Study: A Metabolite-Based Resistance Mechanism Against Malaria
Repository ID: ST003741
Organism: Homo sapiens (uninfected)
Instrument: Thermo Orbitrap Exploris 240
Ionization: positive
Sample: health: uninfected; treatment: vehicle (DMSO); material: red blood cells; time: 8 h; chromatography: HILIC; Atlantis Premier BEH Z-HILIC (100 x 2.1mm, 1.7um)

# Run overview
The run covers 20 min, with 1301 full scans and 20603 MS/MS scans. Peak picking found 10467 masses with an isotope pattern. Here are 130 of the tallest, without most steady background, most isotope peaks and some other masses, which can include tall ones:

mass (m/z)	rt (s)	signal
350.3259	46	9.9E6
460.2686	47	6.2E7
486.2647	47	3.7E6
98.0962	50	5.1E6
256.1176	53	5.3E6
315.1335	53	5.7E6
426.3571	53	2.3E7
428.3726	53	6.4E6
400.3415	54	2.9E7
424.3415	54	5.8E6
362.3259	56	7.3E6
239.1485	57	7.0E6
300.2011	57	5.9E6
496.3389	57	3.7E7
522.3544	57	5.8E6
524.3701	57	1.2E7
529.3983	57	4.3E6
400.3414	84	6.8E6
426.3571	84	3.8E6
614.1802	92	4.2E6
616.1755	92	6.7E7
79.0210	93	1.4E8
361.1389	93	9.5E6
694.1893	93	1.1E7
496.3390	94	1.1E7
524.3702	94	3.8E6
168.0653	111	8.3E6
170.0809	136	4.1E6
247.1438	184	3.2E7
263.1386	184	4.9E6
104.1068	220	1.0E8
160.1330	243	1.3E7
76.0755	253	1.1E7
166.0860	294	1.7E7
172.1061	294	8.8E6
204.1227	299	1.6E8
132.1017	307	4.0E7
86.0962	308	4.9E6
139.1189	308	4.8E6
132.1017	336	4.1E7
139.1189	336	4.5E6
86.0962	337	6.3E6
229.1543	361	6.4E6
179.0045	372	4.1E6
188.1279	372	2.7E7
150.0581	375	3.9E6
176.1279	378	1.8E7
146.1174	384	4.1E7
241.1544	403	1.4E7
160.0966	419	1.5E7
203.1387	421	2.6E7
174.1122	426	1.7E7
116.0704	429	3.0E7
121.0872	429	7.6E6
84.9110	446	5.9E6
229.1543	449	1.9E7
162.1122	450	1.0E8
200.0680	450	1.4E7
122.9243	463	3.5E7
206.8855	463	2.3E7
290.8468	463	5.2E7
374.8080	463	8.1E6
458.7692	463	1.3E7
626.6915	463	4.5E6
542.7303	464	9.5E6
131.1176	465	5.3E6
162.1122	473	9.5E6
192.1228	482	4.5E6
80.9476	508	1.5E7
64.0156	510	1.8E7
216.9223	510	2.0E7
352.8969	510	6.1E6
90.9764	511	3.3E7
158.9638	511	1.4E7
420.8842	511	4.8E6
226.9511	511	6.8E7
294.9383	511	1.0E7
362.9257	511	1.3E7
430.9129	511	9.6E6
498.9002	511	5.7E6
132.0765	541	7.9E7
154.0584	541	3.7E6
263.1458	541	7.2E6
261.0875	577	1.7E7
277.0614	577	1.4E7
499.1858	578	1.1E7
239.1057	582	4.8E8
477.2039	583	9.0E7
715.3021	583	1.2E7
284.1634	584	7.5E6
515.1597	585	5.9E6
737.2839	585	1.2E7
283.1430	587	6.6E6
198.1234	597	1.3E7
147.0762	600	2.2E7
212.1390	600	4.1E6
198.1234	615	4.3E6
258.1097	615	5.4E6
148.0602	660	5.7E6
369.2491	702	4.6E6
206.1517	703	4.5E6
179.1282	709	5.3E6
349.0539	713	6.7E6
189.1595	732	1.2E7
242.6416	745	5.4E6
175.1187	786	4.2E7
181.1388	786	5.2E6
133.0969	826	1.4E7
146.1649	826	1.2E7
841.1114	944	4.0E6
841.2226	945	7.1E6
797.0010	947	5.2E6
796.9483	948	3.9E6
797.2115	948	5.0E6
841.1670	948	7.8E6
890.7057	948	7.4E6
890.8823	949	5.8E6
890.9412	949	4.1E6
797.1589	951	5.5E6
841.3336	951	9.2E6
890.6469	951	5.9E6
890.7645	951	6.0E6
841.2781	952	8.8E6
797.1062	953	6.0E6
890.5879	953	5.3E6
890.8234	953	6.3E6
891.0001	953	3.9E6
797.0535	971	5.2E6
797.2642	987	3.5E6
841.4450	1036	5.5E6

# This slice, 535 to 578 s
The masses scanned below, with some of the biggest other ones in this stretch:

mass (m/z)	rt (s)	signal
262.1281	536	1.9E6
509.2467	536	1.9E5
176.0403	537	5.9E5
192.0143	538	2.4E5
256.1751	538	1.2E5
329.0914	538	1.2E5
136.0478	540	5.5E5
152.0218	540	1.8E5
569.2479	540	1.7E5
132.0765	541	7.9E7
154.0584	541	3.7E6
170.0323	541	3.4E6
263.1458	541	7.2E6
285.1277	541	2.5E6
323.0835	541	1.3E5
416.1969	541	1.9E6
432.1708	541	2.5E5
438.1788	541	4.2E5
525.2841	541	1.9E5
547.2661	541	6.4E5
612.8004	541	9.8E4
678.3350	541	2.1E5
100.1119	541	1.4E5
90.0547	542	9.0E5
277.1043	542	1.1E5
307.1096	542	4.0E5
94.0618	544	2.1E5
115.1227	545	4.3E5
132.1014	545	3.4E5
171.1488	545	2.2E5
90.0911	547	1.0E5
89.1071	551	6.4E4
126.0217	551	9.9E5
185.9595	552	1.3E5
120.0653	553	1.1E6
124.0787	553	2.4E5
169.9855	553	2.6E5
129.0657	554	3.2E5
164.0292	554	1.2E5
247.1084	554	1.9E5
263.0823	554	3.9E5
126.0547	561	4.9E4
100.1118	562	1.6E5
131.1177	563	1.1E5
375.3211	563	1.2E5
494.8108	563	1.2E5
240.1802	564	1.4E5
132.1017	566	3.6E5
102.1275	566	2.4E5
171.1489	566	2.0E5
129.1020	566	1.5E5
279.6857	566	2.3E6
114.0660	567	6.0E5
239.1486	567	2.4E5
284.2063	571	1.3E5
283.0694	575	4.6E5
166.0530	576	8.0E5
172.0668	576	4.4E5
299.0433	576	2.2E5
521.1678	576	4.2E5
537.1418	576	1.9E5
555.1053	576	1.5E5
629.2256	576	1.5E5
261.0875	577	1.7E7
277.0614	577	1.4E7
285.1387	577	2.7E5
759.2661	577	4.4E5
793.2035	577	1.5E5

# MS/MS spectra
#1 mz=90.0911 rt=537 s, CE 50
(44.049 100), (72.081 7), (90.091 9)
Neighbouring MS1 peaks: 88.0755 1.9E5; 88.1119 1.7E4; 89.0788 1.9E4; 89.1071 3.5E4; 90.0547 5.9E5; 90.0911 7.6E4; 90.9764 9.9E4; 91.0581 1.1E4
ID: Likely formula C4H11NO ([M+H]+, ion C4H12NO+). Likely class: Organonitrogen compounds.
Possible structures for C4H11NO [M+H]+ (probability):
- Dimethylethanolamine, CN(C)CCO 40%
- 2-(ethylamino)ethanol, CCNCCO 12%
- 3-(methylamino)propan-1-ol, CNCCCO 4%
- not listed 44%
Peak formulas, by exact mass:
- 44.049 = C2H6N+
- 72.081 = C4H10N+
- 90.091 = precursor

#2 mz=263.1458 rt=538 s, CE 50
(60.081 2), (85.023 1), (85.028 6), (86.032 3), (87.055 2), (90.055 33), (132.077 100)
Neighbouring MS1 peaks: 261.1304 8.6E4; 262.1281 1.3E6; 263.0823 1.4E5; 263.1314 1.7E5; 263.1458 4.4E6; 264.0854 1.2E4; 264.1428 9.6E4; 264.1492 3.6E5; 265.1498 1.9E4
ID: Ion formula C8H19N6O4+; adduct and structure open. Likely class: Carboxylic acids and derivatives.
Peak formulas, by exact mass:
- 85.028 = C4H5O2+
- 90.055 = C3H8NO2+
- 132.077 = C4H10N3O2+

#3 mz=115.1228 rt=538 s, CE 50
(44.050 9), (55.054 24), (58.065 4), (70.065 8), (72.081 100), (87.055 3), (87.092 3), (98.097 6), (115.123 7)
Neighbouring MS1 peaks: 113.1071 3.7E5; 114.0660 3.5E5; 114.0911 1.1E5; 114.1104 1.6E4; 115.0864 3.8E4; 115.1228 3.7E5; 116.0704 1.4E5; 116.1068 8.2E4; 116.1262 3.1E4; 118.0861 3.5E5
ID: Likely formula C6H14N2 ([M+H]+, ion C6H15N2+).
Possible structures for C6H14N2 [M+H]+ (probability):
- 2,4,5-trimethylimidazolidine, CC1NC(C)C(C)N1 5%
- 2-methyl-1,3-diazepane, CC1NCCCCN1 4%
- N'-ethenylbutane-1,4-diamine, C=CNCCCCN 4%
- 2-(aziridin-1-yl)-2-methylpropan-1-amine, CC(C)(CN)N1CC1 3%
- not listed 84%
Peak formulas, by exact mass:
- 44.050 = C2H6N+
- 55.054 = C4H7+
- 70.065 = C4H8N+
- 72.081 = C4H10N+
- 98.097 = C6H12N+
- 115.123 = precursor

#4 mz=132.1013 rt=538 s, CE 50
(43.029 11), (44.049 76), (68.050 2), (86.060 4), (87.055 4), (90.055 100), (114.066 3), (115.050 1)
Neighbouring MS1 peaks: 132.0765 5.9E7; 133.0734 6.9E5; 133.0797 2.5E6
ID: Likely formula C6H13NO2 ([M+H]+, ion C6H14NO2+).
Possible structures for C6H13NO2 [M+H]+ (probability):
- 2-(propan-2-ylamino)propanoic acid, CC(C)NC(C)C(=O)O 9%
- Leucine, CC(C)CC(N)C(=O)O 4%
- not listed 87%
Peak formulas, by exact mass:
- 44.049 = C2H6N+
- 90.055 = C3H8NO2+

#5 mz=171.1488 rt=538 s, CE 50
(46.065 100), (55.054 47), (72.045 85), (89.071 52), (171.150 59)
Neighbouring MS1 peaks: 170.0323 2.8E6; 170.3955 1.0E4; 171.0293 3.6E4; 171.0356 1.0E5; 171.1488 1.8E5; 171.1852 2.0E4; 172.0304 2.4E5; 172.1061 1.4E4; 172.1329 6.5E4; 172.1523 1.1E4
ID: Likely formula C9H18N2O ([M+H]+, ion C9H19N2O+).
Possible structures for C9H18N2O [M+H]+ (probability):
- 3-Cyclohexyl-1,1-dimethylurea, CN(C)C(=O)NC1CCCCC1 31%
- not listed 69%
Peak formulas, by exact mass:
- 46.065 = C2H8N+
- 55.054 = C4H7+
- 72.045 = C3H6NO+
- 89.071 = C3H9N2O+
- 171.150 = precursor

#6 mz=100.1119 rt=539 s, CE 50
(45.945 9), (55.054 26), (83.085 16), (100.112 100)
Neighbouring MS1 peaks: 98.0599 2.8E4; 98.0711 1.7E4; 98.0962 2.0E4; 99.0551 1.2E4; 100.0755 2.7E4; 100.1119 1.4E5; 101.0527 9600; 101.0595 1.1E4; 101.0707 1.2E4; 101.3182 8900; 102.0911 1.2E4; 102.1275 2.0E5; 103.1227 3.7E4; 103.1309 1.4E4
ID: Ion formula C6H14N+; adduct and structure open.
Peak formulas, by exact mass:
- 55.054 = C4H7+
- 83.085 = C6H11+
- 100.112 = precursor

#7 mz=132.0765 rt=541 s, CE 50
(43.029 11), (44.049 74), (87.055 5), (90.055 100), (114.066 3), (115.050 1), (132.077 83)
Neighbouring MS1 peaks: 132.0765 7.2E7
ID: Level 2: Creatine | C4H9N3O2 | [M+H]+ | CN(CC(=O)O)C(=N)N.
Peak formulas, by exact mass:
- 44.049 = C2H6N+
- 87.055 = C3H7N2O+
- 90.055 = C3H8NO2+
- 114.066 = C4H8N3O+
- 115.050 = C4H7N2O2+
- 132.077 = precursor

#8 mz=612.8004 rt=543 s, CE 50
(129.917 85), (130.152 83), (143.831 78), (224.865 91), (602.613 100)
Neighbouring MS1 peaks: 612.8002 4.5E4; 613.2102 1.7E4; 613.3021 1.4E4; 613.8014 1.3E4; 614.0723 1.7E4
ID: Likely inorganic or metal-containing ion.

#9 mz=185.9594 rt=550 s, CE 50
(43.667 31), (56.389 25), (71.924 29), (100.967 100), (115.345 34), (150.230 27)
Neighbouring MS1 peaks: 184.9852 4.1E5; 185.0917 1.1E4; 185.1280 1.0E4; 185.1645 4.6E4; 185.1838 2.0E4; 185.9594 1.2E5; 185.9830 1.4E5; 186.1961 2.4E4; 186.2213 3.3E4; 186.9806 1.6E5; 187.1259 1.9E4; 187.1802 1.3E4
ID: Likely inorganic or metal-containing ion. This scan alone may not settle the call. The spectrum may be mixed.

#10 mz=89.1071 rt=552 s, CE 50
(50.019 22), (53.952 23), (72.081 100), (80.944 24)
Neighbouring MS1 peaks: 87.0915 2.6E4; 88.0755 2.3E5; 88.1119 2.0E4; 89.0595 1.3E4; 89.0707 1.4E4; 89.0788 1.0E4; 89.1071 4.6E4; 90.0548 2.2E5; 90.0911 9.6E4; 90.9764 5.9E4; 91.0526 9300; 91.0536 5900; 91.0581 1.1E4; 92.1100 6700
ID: Likely formula C4H12N2 ([M+H]+, ion C4H13N2+). Likely class: Organonitrogen compounds.
Possible structures for C4H12N2 [M+H]+ (probability):
- Putrescine, NCCCCN 37%
- 1,1-Dimethylethylenediamine, CN(C)CCN 4%
- not listed 59%
Peak formulas, by exact mass:
- 72.081 = C4H10N+

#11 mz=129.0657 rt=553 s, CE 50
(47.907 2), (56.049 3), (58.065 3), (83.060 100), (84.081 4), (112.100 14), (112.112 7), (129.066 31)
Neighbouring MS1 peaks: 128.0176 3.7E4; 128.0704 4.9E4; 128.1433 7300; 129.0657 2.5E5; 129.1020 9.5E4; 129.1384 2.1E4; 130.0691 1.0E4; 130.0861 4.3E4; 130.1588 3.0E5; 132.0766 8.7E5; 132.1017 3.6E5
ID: Likely formula C5H8N2O2 ([M+H]+, ion C5H9N2O2+). Likely class: Carboxylic acids and derivatives.
Possible structures for C5H8N2O2 [M+H]+ (probability):
- 3-methyl-4,5-dihydro-1H-pyrazole-5-carboxylic acid, CC1=NNC(C(=O)O)C1 10%
- 2-Amino-4-cyanobutanoic acid, N#CCCC(N)C(=O)O 6%
- 2-methyl-4,5-dihydro-1H-imidazole-5-carboxylic acid, CC1=NCC(C(=O)O)N1 5%
- 1,4,5,6-tetrahydropyridazine-6-carboxylic acid, O=C(O)C1CCC=NN1 4%
- not listed 75%
Peak formulas, by exact mass:
- 83.060 = C4H7N2+
- 129.066 = precursor

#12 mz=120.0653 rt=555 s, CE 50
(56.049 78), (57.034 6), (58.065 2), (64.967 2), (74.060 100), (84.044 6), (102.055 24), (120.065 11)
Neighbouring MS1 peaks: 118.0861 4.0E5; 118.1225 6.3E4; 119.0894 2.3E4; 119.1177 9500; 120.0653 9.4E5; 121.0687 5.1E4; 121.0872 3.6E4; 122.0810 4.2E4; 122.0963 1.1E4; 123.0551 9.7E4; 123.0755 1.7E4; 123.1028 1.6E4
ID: Likely formula C4H9NO3 ([M+H]+, ion C4H10NO3+).
Possible structures for C4H9NO3 [M+H]+ (probability):
- threonine, CC(O)C(N)C(=O)O 16%
- not listed 84%
Peak formulas, by exact mass:
- 56.049 = C3H6N+
- 57.034 = C3H5O+
- 74.060 = C3H8NO+
- 84.044 = C4H6NO+
- 102.055 = C4H8NO2+
- 120.065 = precursor

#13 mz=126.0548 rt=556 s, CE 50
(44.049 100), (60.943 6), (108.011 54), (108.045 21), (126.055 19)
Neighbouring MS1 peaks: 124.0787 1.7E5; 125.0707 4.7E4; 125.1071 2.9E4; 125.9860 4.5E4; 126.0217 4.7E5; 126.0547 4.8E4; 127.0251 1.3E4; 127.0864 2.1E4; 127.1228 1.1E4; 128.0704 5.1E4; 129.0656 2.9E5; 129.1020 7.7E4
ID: Ion formula C6H8NO2+; adduct and structure open.
Possible structures for C6H7NO2 [M+H]+ (probability):
- 4-Aminocatechol, Nc1ccc(O)c(O)c1 8%
- 3-Hydroxypyridine-2-methanol, OCc1ncccc1O 4%
- not listed 88%
Peak formulas, by exact mass:
- 44.049 = C2H6N+
- 108.045 = C6H6NO+
- 126.055 = precursor

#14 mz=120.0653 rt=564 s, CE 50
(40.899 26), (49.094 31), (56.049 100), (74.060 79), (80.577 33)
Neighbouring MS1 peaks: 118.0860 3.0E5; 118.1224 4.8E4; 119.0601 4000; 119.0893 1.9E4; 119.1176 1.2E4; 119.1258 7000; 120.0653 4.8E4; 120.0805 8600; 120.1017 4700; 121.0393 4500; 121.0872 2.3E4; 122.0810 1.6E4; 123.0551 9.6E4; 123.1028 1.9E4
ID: Likely formula C4H9NO3 ([M+H]+, ion C4H10NO3+).
Possible structures for C4H9NO3 [M+H]+ (probability):
- threonine, CC(O)C(N)C(=O)O 16%
- 2-(ethylamino)-2-hydroxyacetic acid, CCNC(O)C(=O)O 10%
- ethyl 2-amino-2-hydroxyacetate, CCOC(=O)C(N)O 8%
- 2-amino-2-hydroxybutanoic acid, CCC(N)(O)C(=O)O 5%
- not listed 61%
Peak formulas, by exact mass:
- 56.049 = C3H6N+
- 74.060 = C3H8NO+

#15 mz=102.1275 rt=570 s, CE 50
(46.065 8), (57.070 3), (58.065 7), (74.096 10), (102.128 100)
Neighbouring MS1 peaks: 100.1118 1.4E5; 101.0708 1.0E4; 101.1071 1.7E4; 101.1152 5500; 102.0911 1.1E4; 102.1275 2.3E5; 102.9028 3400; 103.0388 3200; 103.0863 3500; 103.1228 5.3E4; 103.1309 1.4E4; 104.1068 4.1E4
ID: [M+H]+ of C6H15N, probably Triethylamine, CCN(CC)CC. Likely class: Organonitrogen compounds.
Possible structures for C6H15N [M+H]+ (probability):
- Triethylamine, CCN(CC)CC 71%
- not listed 29%
Peak formulas, by exact mass:
- 46.065 = C2H8N+
- 57.070 = C4H9+
- 58.065 = C3H8N+
- 74.096 = C4H12N+
- 102.128 = precursor

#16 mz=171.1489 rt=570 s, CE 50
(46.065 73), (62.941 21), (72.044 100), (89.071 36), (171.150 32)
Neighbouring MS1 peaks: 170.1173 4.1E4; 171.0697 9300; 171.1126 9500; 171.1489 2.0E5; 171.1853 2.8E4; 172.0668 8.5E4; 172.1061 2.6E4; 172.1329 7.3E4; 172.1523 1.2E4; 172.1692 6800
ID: Likely formula C9H18N2O ([M+H]+, ion C9H19N2O+). Likely class: Organic carbonic acids and derivatives.
Possible structures for C9H18N2O [M+H]+ (probability):
- 3-Cyclohexyl-1,1-dimethylurea, CN(C)C(=O)NC1CCCCC1 16%
- not listed 84%
Peak formulas, by exact mass:
- 46.065 = C2H8N+
- 72.044 = C3H6NO+
- 89.071 = C3H9N2O+
- 171.150 = precursor

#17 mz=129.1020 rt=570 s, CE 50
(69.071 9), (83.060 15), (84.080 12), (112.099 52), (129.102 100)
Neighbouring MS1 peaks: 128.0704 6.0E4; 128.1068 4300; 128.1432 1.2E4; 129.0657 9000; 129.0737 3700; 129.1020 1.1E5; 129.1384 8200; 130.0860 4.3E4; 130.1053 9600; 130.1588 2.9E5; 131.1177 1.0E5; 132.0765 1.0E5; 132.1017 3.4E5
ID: Likely formula C6H12N2O ([M+H]+, ion C6H13N2O+).
Possible structures for C6H12N2O [M+H]+ (probability):
- N-(3,4,5,6-tetrahydro-2H-azepin-7-yl)hydroxylamine, ONC1=NCCCCC1 15%
- NC1CCCCNC1=O 8%
- N'-hydroxyhex-3-enimidamide, CCC=CCC(N)=NO 5%
- not listed 72%
Peak formulas, by exact mass:
- 83.060 = C4H7N2+
- 84.080 = C5H10N+
- 129.102 = precursor

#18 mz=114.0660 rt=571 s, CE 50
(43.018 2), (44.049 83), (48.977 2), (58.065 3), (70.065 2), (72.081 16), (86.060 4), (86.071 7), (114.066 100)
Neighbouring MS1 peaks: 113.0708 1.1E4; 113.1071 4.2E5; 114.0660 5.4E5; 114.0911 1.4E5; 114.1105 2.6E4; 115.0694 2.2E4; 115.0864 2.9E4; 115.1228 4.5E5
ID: [M+H]+ of C4H7N3O, probably Creatinine, CN1CC(=O)NC1=N. Likely class: Carboxylic acids and derivatives.
Possible structures for C4H7N3O [M+H]+ (probability):
- Creatinine, CN1CC(=O)NC1=N 87%
- not listed 13%
Peak formulas, by exact mass:
- 44.049 = C2H6N+
- 58.065 = C3H8N+
- 86.071 = C3H8N3+
- 114.066 = precursor

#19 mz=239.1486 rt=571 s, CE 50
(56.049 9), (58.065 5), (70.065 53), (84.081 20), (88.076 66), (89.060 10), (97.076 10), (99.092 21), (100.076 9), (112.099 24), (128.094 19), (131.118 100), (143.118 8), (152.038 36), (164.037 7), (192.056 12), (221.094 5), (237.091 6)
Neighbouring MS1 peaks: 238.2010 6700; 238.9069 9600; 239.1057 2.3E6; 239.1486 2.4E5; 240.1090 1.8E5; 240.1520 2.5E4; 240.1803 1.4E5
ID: Small ions: 143.118 C7H15N2O+, 131.118 C6H15N2O+, 100.076 C5H10NO+, 99.092 C5H11N2+, 97.076 C5H9N2+, 89.060 C4H9O2+, 88.076 C4H10NO+, 84.081 C5H10N+, 70.065 C4H8N+, 56.049 C3H6N+. Often a marker: 84.081 (lysine or pipecolate immonium), 70.065 (proline immonium); isomers are possible. Formula: undetermined. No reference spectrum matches. The spectrum may be mixed.

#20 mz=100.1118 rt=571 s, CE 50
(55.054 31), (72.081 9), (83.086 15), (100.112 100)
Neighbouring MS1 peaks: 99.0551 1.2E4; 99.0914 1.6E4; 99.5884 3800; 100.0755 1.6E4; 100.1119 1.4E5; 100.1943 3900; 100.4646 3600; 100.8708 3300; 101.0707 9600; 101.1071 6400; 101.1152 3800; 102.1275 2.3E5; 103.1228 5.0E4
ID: Likely formula C6H13N ([M+H]+, ion C6H14N+).
Possible structures for C6H13N [M+H]+ (probability):
- Cyclohexylamine, NC1CCCCC1 12%
- 2,2,3,3-tetramethylaziridine, CC1(C)NC1(C)C 4%
- not listed 84%
Peak formulas, by exact mass:
- 55.054 = C4H7+
- 72.081 = C4H10N+
- 83.086 = C6H11+
- 100.112 = precursor

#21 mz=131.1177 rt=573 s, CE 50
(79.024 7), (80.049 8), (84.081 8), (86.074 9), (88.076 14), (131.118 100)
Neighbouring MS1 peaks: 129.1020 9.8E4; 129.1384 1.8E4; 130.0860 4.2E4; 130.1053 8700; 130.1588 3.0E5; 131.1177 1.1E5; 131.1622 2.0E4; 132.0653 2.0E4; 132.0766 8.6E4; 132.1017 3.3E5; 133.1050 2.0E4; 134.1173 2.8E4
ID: Ion formula C6H15N2O+; adduct and structure open. Possibly formed in the source.

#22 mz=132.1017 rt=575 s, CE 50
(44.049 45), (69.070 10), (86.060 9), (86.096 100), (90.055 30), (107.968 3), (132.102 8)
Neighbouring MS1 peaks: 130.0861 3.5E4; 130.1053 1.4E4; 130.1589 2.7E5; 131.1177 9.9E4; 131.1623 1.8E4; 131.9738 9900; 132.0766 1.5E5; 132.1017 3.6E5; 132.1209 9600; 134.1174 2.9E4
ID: [M+H]+ of C6H13NO2; probably Leucine, CC(C)CC(N)C(=O)O or a near isomer.
Peak formulas, by exact mass:
- 44.049 = C2H6N+
- 69.070 = C5H9+
- 86.060 = C4H8NO+
- 86.096 = C5H12N+
- 90.055 = C3H8NO2+
- 132.102 = precursor

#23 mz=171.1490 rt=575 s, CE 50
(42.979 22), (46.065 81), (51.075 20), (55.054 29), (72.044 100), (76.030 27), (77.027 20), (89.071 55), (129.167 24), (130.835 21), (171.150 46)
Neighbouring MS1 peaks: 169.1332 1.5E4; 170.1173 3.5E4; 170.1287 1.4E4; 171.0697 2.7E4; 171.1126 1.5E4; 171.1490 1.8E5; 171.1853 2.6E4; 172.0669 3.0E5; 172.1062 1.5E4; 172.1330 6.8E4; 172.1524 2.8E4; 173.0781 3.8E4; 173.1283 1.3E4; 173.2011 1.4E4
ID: [M+H]+ of C9H18N2O, probably 3-Cyclohexyl-1,1-dimethylurea, CN(C)C(=O)NC1CCCCC1.
Possible structures for C9H18N2O [M+H]+ (probability):
- 3-Cyclohexyl-1,1-dimethylurea, CN(C)C(=O)NC1CCCCC1 87%
- not listed 13%
Peak formulas, by exact mass:
- 46.065 = C2H8N+
- 55.054 = C4H7+
- 72.044 = C3H6NO+
- 76.030 = C6H4+•
- 89.071 = C3H9N2O+
- 171.150 = precursor

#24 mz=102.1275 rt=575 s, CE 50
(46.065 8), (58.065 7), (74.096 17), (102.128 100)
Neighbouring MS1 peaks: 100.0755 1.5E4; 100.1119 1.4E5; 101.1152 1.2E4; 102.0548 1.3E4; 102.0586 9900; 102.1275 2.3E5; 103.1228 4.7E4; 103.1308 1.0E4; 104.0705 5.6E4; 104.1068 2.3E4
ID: [M+H]+ of C6H15N, probably Triethylamine, CCN(CC)CC.
Possible structures for C6H15N [M+H]+ (probability):
- Triethylamine, CCN(CC)CC 71%
- not listed 29%
Peak formulas, by exact mass:
- 46.065 = C2H8N+
- 58.065 = C3H8N+
- 74.096 = C4H12N+
- 102.128 = precursor

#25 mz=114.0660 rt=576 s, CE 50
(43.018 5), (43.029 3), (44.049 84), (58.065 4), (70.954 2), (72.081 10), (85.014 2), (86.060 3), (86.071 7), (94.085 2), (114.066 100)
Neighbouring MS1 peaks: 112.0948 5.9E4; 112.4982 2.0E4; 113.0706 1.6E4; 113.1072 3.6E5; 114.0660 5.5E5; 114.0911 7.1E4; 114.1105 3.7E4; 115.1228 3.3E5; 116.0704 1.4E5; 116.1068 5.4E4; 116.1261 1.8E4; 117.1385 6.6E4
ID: [M+H]+ of C4H7N3O, probably Creatinine, CN1CC(=O)NC1=N. Likely class: Carboxylic acids and derivatives.
Possible structures for C4H7N3O [M+H]+ (probability):
- Creatinine, CN1CC(=O)NC1=N 87%
- not listed 13%
Peak formulas, by exact mass:
- 43.018 = C2H3O+
- 44.049 = C2H6N+
- 58.065 = C3H8N+
- 86.071 = C3H8N3+
- 114.066 = precursor

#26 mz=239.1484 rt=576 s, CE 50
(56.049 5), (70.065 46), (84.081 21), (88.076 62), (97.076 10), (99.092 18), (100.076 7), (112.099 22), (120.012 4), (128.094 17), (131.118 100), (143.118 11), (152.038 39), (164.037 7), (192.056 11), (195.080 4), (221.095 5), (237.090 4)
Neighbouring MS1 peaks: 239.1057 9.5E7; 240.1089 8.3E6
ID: Small ions: 143.118 C7H15N2O+, 131.118 C6H15N2O+, 100.076 C5H10NO+, 99.092 C5H11N2+, 97.076 C5H9N2+, 88.076 C4H10NO+, 84.081 C5H10N+, 70.065 C4H8N+, 56.049 C3H6N+. Often a marker: 84.081 (lysine or pipecolate immonium), 70.065 (proline immonium); isomers are possible. Formula: undetermined. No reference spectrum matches. The spectrum may be mixed.

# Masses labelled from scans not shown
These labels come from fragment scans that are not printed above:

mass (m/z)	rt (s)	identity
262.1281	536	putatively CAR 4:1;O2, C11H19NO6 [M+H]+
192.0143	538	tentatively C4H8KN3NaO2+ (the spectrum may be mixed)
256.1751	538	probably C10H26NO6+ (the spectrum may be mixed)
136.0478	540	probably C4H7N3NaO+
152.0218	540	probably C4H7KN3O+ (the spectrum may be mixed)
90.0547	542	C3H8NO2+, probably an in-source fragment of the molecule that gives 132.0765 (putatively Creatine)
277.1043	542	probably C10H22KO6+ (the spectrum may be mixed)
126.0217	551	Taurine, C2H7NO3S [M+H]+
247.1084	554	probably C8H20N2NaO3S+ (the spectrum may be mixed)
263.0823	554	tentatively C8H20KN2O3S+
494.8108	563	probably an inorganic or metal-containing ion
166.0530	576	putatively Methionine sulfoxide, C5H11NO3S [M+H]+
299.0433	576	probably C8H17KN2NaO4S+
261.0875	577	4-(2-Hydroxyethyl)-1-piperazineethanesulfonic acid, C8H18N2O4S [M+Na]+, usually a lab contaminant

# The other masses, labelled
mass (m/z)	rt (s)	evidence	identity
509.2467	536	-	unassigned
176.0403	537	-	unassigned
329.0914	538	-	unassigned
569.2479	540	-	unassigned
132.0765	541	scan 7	putatively Creatine, C4H9N3O2 [M+H]+
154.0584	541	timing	probably [M+Na]+ of the molecule that gives 132.0765 (putatively Creatine)
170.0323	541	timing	probably [M+K]+ of the molecule that gives 132.0765 (putatively Creatine)
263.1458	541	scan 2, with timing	probably [2M+H]+ of the molecule that gives 132.0765 (putatively Creatine)
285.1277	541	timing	probably [2M+Na]+ of the molecule that gives 132.0765 (putatively Creatine)
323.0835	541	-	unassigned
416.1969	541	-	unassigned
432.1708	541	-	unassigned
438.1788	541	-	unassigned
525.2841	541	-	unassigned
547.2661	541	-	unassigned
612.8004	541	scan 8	probably an inorganic or metal-containing ion
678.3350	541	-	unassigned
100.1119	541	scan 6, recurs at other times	C6H14N+ (perhaps background, or a peak's tail)
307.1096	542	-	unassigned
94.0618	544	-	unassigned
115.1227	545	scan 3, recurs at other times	probably C6H14N2 [M+H]+ (perhaps background, or a peak's tail)
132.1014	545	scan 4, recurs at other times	probably C6H13NO2 [M+H]+ (perhaps background, or a peak's tail)
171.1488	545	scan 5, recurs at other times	probably C9H18N2O [M+H]+ (perhaps background, or a peak's tail)
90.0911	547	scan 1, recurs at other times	probably C4H11NO [M+H]+ (perhaps background, or a peak's tail)
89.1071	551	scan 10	probably C4H12N2 [M+H]+
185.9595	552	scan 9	probably an inorganic or metal-containing ion
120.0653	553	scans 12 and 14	probably C4H9NO3 [M+H]+
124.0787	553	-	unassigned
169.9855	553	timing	probably [M+2Na-H]+ of the molecule that gives 126.0217 (Taurine)
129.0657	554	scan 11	probably C5H8N2O2 [M+H]+
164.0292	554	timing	probably [M+2Na-H]+ of the molecule that gives 120.0653 (C4H9NO3)
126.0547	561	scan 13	C6H8NO2+
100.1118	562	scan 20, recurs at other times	probably C6H13N [M+H]+ (perhaps background, or a peak's tail)
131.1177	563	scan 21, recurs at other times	probably C6H15N2O+ (perhaps background, or a peak's tail)
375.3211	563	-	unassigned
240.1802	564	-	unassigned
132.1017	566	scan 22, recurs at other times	likely Leucine or an isomer, C6H13NO2 [M+H]+ (perhaps background, or a peak's tail)
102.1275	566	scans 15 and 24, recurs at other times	likely Triethylamine, C6H15N [M+H]+, usually a lab contaminant (perhaps background, or a peak's tail)
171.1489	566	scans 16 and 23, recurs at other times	likely 3-Cyclohexyl-1,1-dimethylurea, C9H18N2O [M+H]+ (perhaps background, or a peak's tail)
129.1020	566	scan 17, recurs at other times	probably C6H12N2O [M+H]+ (perhaps background, or a peak's tail)
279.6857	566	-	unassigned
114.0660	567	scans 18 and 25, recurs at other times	likely Creatinine, C4H7N3O [M+H]+ (perhaps background, or a peak's tail)
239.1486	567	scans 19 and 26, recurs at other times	unassigned (perhaps background, or a peak's tail)
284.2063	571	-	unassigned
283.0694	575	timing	probably [M+2Na-H]+ of the molecule that gives 261.0875 (C8H18N2O4S), usually a lab contaminant
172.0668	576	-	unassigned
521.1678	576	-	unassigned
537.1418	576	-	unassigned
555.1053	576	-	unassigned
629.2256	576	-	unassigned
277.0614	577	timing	probably [M+K]+ of the molecule that gives 261.0875 (C8H18N2O4S), usually a lab contaminant
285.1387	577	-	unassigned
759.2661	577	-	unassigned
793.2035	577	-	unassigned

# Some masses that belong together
- At 541 s, 6 masses probably come from one molecule, putatively Creatine (C4H9N3O2): 132.0765 [M+H]+, 154.0584 [M+Na]+, 170.0323 [M+K]+, 263.1458 [2M+H]+, 285.1277 [2M+Na]+ and 90.0547 fragment.
- At 551 s, 2 masses probably come from one molecule, Taurine (C2H7NO3S): 126.0217 [M+H]+ and 169.9855 [M+2Na-H]+.
- At 553 s, 2 masses probably come from one molecule, C4H9NO3: 120.0653 [M+H]+ and 164.0292 [M+2Na-H]+.
- At 577 s, 3 masses probably come from one molecule, 4-(2-Hydroxyethyl)-1-piperazineethanesulfonic acid (C8H18N2O4S), usually a lab contaminant: 261.0875 [M+Na]+, 277.0614 [M+K]+ and 283.0694 [M+2Na-H]+.